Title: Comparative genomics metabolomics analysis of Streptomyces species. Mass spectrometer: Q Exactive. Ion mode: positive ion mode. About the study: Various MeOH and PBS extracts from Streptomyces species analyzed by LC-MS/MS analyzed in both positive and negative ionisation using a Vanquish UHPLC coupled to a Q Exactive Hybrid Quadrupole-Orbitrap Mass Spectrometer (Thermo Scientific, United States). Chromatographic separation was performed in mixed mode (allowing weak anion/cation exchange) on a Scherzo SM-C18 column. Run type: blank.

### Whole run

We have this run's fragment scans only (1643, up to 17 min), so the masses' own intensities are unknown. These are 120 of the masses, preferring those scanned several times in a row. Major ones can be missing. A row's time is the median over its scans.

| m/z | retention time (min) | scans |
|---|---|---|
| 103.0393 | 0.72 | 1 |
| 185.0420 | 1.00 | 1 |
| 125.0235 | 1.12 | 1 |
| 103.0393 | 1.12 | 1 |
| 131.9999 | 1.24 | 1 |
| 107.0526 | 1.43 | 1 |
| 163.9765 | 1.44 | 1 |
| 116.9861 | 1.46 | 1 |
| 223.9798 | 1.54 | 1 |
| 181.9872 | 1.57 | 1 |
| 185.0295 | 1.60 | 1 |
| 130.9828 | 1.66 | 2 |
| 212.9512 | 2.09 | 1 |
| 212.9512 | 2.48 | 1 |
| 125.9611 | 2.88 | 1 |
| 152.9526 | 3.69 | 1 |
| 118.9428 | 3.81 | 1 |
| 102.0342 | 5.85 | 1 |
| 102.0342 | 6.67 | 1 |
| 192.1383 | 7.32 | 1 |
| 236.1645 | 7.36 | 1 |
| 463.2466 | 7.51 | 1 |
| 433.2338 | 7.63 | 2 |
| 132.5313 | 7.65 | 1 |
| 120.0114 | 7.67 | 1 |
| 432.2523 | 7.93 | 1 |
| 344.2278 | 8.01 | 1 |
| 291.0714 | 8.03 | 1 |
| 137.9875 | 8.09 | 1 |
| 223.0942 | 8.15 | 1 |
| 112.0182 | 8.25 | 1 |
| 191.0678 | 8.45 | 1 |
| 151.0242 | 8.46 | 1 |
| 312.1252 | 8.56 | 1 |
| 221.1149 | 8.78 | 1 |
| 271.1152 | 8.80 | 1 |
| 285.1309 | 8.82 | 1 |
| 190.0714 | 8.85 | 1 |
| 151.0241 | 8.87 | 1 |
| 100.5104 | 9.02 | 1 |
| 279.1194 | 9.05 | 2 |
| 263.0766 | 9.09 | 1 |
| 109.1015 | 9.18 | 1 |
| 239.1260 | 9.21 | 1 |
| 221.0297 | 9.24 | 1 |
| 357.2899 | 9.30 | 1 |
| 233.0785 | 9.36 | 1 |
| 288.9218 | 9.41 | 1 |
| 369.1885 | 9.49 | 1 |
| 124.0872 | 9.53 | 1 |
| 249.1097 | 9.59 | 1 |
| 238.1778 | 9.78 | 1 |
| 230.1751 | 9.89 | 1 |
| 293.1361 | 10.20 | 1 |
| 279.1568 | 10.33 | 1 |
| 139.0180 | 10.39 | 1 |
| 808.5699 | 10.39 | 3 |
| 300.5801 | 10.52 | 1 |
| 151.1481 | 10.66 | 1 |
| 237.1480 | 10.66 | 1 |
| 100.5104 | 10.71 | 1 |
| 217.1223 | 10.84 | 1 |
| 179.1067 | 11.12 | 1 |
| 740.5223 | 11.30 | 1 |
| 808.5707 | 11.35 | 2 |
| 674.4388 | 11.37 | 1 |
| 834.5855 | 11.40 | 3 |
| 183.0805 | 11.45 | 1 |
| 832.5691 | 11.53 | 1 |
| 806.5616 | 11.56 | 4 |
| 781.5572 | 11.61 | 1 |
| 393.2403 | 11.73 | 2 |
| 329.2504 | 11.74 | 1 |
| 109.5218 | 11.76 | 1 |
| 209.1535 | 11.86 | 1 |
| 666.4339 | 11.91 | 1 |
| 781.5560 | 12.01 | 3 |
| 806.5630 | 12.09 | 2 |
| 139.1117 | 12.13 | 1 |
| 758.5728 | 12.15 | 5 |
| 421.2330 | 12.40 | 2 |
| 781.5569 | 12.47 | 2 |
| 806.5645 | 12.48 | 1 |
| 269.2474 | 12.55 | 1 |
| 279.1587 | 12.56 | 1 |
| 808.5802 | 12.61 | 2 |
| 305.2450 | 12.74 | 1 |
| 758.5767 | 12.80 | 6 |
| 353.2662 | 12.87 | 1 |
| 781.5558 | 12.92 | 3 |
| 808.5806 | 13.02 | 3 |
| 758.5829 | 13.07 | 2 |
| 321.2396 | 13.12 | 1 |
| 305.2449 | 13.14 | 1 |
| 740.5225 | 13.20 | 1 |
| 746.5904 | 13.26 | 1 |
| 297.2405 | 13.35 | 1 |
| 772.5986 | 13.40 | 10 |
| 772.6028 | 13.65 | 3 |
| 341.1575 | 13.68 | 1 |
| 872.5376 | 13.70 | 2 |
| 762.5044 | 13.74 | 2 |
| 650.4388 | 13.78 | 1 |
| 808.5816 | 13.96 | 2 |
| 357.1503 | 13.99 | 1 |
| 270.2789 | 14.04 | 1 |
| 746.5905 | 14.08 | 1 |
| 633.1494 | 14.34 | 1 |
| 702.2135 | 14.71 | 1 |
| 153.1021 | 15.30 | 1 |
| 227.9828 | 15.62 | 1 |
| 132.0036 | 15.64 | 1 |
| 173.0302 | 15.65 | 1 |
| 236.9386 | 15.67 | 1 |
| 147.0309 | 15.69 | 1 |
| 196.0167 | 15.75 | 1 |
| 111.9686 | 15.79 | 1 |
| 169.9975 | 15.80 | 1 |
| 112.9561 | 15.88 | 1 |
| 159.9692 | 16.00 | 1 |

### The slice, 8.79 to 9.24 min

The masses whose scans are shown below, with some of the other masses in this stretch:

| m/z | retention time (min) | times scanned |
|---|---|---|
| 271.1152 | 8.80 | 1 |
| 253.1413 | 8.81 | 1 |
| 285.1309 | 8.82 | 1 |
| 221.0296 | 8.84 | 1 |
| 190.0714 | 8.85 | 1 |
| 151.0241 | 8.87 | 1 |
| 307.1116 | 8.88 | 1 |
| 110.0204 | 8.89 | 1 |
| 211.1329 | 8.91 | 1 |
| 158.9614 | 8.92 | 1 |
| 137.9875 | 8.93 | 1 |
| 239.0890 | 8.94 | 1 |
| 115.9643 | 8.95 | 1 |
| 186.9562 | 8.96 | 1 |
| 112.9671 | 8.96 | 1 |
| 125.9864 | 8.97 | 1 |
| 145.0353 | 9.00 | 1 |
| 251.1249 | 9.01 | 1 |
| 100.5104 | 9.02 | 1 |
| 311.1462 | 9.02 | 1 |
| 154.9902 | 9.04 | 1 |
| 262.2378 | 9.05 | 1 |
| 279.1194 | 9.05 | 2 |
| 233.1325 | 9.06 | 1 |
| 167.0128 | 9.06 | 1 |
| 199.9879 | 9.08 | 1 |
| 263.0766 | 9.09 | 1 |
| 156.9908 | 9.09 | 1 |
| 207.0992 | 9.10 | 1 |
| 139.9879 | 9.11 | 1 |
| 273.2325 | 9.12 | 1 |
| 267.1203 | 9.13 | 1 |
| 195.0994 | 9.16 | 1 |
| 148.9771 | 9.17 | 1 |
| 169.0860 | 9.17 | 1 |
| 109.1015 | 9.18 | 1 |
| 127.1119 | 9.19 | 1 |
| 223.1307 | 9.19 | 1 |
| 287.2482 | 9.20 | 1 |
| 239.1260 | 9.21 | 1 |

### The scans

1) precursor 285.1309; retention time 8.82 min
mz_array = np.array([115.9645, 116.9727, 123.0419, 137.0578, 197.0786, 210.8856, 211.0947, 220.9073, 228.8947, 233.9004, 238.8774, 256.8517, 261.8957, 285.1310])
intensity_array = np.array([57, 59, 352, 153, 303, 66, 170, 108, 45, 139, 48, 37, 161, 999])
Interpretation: Tentative composition C12H22NaO6+. Estimated probability 0.71.
Fragment ions:
123.0419: C5H8NaO2+
137.0578: C6H10NaO2+
197.0786: C8H14NaO4+
211.0947: C9H16NaO4+
285.1310: precursor

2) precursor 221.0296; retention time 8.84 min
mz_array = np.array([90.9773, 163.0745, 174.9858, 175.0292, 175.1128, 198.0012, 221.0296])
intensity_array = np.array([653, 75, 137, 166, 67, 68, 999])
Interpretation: Likely inorganic or metal-containing ion. Estimated probability 0.80.

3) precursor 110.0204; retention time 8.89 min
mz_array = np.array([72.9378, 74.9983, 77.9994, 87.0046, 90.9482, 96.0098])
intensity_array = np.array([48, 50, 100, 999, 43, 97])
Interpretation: Likely inorganic or metal-containing ion. Estimated probability 0.92.

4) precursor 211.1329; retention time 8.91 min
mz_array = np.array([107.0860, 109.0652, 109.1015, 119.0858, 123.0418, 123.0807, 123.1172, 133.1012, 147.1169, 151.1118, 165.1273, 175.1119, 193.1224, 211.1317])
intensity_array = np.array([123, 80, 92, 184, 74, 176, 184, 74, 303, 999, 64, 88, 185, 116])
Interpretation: C12H19O3+; most likely C12H18O3 as [M+H]+. No structure assigned. Estimated probability 0.85.
Fragment ions:
107.0860: C8H11+
109.0652: C7H9O+
109.1015: C8H13+
119.0858: C9H11+
123.0807: C8H11O+
123.1172: C9H15+
133.1012: C10H13+
147.1169: C11H15+
151.1118: C10H15O+
165.1273: C11H17O+
175.1119: C12H15O+
193.1224: C12H17O2+
211.1317: precursor

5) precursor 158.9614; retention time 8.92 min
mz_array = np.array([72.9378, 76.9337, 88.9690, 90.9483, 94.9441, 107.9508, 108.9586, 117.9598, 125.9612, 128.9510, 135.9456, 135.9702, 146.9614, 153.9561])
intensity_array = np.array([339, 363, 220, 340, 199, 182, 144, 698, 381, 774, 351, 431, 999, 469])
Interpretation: Likely salt cluster ion. Estimated probability 0.80.

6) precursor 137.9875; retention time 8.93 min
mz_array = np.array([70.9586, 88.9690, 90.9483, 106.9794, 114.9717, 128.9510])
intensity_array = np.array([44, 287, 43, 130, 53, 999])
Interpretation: Likely inorganic or metal-containing ion. Estimated probability 0.80.

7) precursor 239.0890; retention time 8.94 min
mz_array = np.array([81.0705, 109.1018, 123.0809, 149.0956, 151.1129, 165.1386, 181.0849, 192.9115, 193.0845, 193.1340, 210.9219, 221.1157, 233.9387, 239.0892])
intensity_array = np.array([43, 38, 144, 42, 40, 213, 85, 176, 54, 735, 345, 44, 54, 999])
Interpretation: The ion is C10H16NaO5+. This ion alone may not settle the call. Much of the strong signal is not assigned to this ion.

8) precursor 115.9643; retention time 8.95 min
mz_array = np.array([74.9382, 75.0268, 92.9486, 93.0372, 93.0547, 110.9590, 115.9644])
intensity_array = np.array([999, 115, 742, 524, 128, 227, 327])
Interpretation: Likely inorganic or metal-containing ion. Estimated probability 0.80.

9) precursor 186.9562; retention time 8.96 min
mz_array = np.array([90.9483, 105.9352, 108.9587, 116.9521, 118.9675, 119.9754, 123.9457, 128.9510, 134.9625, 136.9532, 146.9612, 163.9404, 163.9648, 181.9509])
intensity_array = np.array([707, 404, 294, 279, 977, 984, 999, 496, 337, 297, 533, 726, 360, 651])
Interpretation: Likely inorganic or metal-containing ion. Estimated probability 0.80.

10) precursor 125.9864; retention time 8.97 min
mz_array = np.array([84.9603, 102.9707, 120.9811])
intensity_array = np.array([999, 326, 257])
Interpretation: Reads as calcium adduct ion (CaC3H4NO2+). Estimated probability 0.65.

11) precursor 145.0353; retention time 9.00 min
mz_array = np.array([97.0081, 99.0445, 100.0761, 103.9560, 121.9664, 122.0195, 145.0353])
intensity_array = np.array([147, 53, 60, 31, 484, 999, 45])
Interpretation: Formula: undetermined. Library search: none.

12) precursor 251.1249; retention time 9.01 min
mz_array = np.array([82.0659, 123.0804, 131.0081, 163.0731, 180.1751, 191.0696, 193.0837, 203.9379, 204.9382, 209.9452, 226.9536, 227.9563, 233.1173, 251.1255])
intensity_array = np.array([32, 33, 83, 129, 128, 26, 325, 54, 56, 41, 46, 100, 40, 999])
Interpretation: Tentative composition C12H20NaO4+.

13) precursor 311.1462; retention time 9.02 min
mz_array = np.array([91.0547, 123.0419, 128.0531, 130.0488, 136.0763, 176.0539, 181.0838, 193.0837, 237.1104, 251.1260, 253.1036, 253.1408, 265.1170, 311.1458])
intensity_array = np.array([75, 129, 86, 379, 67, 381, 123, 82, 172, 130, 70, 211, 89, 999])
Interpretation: Mass differences fit C2H4O2 to 251.1260. Formula: undetermined. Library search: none.

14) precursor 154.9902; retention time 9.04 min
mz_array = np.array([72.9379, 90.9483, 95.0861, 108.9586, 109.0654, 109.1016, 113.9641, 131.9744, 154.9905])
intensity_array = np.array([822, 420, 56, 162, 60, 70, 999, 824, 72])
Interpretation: Likely inorganic or metal-containing ion. Estimated probability 0.80.

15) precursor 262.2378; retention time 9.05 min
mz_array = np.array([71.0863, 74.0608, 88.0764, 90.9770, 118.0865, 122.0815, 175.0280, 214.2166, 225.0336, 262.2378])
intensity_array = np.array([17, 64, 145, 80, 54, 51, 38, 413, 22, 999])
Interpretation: The ion is C14H32NO3+. Estimated probability 0.94.
Fragment ions:
71.0863: C5H11+
74.0608: C3H8NO+
88.0764: C4H10NO+
118.0865: C5H12NO2+
122.0815: C4H12NO3+
214.2166: C13H28NO+
262.2378: precursor
Chance of each structure for C14H32NO3 [M]+:
CCCCCCCCCC[N+](O)(CCO)CCO (in silico) (0.15)
other (0.85)

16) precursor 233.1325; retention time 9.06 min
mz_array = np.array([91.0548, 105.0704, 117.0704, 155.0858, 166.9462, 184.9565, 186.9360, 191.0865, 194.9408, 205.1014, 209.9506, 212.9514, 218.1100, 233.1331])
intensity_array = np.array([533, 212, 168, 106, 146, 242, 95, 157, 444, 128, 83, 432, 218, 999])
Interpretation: The ion is C18H17+. Estimated probability 0.97.
Fragment ions:
91.0548: C7H7+
105.0704: C8H9+
117.0704: C9H9+
155.0858: C12H11+
191.0865: C15H11+
205.1014: C16H13+
218.1100: C17H14+•
233.1331: precursor

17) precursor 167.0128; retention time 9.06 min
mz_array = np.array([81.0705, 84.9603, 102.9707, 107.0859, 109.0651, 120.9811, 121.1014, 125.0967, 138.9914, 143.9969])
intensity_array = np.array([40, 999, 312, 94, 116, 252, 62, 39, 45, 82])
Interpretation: Likely inorganic or metal-containing ion. Estimated probability 0.80.

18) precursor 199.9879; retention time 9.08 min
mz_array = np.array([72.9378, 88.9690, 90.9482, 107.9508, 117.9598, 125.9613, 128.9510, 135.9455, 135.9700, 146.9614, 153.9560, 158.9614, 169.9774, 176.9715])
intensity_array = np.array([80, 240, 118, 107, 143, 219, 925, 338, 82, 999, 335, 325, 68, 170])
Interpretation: Likely inorganic or metal-containing ion. Estimated probability 0.80.

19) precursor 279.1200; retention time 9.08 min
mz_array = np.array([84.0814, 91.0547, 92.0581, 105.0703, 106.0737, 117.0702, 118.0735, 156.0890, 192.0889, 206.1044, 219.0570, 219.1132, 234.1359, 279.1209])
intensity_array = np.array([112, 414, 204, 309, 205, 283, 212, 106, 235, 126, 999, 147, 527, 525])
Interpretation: Formula: undetermined. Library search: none.

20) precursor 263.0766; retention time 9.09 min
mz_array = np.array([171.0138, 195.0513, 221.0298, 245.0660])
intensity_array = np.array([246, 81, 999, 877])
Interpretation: Formula C10H14O8 ([M+H]+), rings plus double bonds: 4. No structure assigned.
Fragment ions:
195.0513: C6H11O7+
221.0298: C7H9O8+
245.0660: C10H13O7+

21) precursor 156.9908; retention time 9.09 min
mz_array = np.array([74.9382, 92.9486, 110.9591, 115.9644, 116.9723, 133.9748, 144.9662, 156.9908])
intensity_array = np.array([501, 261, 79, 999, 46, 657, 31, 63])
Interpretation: Likely inorganic or metal-containing ion. Estimated probability 0.80.

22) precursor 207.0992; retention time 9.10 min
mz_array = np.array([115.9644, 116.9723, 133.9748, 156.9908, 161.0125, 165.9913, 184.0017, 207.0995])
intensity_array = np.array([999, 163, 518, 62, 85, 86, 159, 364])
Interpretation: Tentative composition C10H16NaO3+. This scan alone may not settle the call. Much of the strong signal is not assigned to this ion.

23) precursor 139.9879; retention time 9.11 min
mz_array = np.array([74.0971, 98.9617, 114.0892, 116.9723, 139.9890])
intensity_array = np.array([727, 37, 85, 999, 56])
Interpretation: Likely inorganic or metal-containing ion. Estimated probability 0.80.

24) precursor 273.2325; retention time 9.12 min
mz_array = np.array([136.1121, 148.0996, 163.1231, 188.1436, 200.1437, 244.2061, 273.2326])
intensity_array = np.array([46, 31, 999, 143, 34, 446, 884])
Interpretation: The ion is C18H29N2+. Estimated probability 0.96.
Fragment ions:
136.1121: C9H14N+
163.1231: C10H15N2+
188.1436: C13H18N+
244.2061: C17H26N+
273.2326: precursor

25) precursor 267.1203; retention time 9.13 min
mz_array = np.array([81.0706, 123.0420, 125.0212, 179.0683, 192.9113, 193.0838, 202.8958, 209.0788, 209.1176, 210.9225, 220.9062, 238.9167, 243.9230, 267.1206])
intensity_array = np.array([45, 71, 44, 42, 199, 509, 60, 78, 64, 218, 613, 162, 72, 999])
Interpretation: C12H20NaO5+; most likely C12H20O5 as [M+Na]+. No structure assigned.

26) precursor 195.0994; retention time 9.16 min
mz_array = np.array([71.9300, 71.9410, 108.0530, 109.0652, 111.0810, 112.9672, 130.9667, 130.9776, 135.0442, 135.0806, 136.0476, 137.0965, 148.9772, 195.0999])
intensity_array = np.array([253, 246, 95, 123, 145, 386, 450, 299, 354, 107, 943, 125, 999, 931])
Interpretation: Tentative composition C9H16NaO3+. This ion alone may not settle the call. Much of the strong signal is not assigned to this ion.

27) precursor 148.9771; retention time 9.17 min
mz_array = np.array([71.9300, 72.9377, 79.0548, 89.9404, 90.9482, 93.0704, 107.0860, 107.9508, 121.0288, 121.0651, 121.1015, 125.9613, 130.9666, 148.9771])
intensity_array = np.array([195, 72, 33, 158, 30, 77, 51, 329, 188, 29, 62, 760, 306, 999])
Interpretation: Reads as iron adduct ion (FeC2H7NO3+). Estimated probability 0.97.

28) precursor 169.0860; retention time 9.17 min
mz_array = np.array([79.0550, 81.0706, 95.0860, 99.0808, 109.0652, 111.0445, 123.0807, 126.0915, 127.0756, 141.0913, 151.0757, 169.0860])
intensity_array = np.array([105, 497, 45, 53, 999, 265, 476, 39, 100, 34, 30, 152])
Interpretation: C9H13O3+; most likely C9H12O3 as [M+H]+. No structure assigned. Estimated probability 0.95.
Fragment ions:
79.0550: C6H7+
81.0706: C6H9+
95.0860: C7H11+
99.0808: C6H11O+
109.0652: C7H9O+
111.0445: C6H7O2+
123.0807: C8H11O+
127.0756: C7H11O2+
169.0860: precursor
Chance of each structure for C9H12O3 [M+H]+:
3-methyl-2-(3-oxobutyl)-2H-furan-5-one, CC(=O)CCC1OC(=O)C=C1C (0.40)
3,5-dimethyl-5-(2-oxopropyl)furan-2-one, CC(=O)CC1(C)C=C(C)C(=O)O1 (0.10)
CC(=O)CCC1=C(C)COC1=O (in silico) (0.05)
other (0.45)

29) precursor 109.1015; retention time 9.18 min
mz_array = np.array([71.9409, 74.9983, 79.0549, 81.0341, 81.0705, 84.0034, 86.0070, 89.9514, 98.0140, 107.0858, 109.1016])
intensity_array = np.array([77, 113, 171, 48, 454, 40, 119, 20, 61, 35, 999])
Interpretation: The ion is C8H13+. Estimated probability 0.98.
Fragment ions:
79.0549: C6H7+
81.0705: C6H9+
109.1016: precursor

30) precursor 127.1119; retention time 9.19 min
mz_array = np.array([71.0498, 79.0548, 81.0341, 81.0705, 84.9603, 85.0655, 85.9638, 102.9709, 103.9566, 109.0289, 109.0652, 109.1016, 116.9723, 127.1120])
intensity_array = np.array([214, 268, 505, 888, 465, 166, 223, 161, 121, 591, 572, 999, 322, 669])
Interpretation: C8H15O+; most likely C8H14O as [M+H]+. No structure assigned.

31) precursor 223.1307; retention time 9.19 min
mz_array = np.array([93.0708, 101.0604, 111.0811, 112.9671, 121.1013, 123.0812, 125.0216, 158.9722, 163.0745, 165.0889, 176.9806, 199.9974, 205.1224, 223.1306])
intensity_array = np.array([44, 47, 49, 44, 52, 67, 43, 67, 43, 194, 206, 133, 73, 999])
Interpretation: Formula: undetermined. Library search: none.

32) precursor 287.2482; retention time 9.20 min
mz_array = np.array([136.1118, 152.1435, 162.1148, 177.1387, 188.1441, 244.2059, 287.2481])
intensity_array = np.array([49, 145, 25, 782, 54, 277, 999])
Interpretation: C19H31N2+; most likely C19H30N2 as [M+H]+. No structure assigned. Estimated probability 0.81.
Fragment ions:
136.1118: C9H14N+
152.1435: C10H18N+
177.1387: C11H17N2+
188.1441: C13H18N+
287.2481: precursor

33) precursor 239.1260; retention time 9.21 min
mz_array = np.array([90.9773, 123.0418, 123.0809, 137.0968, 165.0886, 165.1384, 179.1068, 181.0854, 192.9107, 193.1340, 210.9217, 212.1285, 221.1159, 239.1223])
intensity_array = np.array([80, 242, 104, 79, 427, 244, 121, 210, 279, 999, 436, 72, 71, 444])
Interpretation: Tentative composition C11H20NaO4+. This scan alone may not settle the call.

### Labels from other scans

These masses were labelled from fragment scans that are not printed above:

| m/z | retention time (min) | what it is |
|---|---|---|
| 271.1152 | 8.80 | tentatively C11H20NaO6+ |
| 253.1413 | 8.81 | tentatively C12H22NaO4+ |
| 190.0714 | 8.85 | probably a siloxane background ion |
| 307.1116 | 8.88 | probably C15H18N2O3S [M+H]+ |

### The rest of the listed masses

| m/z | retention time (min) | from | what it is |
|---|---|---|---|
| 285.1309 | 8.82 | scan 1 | tentatively C12H22NaO6+ |
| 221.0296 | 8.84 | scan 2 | probably an inorganic or metal-containing ion |
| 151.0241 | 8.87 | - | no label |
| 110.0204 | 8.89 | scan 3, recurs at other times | probably an inorganic or metal-containing ion (perhaps background, or a peak's tail) |
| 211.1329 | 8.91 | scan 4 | probably C12H18O3 [M+H]+ |
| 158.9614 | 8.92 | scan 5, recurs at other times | probably a salt cluster ion (perhaps background, or a peak's tail) |
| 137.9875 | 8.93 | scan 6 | probably an inorganic or metal-containing ion |
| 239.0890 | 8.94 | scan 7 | probably C10H16NaO5+ (the spectrum may be mixed) |
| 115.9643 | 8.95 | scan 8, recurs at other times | probably an inorganic or metal-containing ion (perhaps background, or a peak's tail) |
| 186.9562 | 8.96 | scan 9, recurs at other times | probably an inorganic or metal-containing ion (perhaps background, or a peak's tail) |
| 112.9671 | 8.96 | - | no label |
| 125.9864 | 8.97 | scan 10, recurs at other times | probably a calcium adduct ion (perhaps background, or a peak's tail) |
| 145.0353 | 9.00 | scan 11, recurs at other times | no label (perhaps background, or a peak's tail) |
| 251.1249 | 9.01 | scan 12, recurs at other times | tentatively C12H20NaO4+ (perhaps background, or a peak's tail) |
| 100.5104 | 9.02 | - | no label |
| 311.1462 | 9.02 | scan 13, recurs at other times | no label (perhaps background, or a peak's tail) |
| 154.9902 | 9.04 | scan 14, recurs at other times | probably an inorganic or metal-containing ion (perhaps background, or a peak's tail) |
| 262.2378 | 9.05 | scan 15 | C14H32NO3+ |
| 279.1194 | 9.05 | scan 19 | no label |
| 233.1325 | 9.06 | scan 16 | C18H17+ |
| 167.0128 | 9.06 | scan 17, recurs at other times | probably an inorganic or metal-containing ion (perhaps background, or a peak's tail) |
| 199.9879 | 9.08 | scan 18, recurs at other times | probably an inorganic or metal-containing ion (perhaps background, or a peak's tail) |
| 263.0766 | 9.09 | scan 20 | probably C10H14O8 [M+H]+ |
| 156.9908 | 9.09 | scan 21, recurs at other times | probably an inorganic or metal-containing ion (perhaps background, or a peak's tail) |
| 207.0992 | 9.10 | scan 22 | tentatively C10H16NaO3+ (the spectrum may be mixed) |
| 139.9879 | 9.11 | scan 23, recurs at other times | probably an inorganic or metal-containing ion (perhaps background, or a peak's tail) |
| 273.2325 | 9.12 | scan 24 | C18H29N2+ |
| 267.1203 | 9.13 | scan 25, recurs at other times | probably C12H20O5 [M+Na]+ (perhaps background, or a peak's tail) |
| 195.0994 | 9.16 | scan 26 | tentatively C9H16NaO3+ (the spectrum may be mixed) |
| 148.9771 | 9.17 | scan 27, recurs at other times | probably an iron adduct ion (perhaps background, or a peak's tail) |
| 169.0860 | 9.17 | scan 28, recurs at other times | probably C9H12O3 [M+H]+ (perhaps background, or a peak's tail) |
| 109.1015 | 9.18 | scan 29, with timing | probably [M+H-H2O]+ of the molecule that gives 127.1119 (C8H14O) |
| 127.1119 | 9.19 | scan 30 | probably C8H14O [M+H]+ |
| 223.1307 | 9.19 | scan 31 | no label |
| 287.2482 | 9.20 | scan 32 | probably C19H30N2 [M+H]+ |
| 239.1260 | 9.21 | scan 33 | tentatively C11H20NaO4+ |

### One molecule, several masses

- At 9.19 min, 2 masses probably come from one molecule, C8H14O: 127.1119 [M+H]+ and 109.1015 [M+H-H2O]+.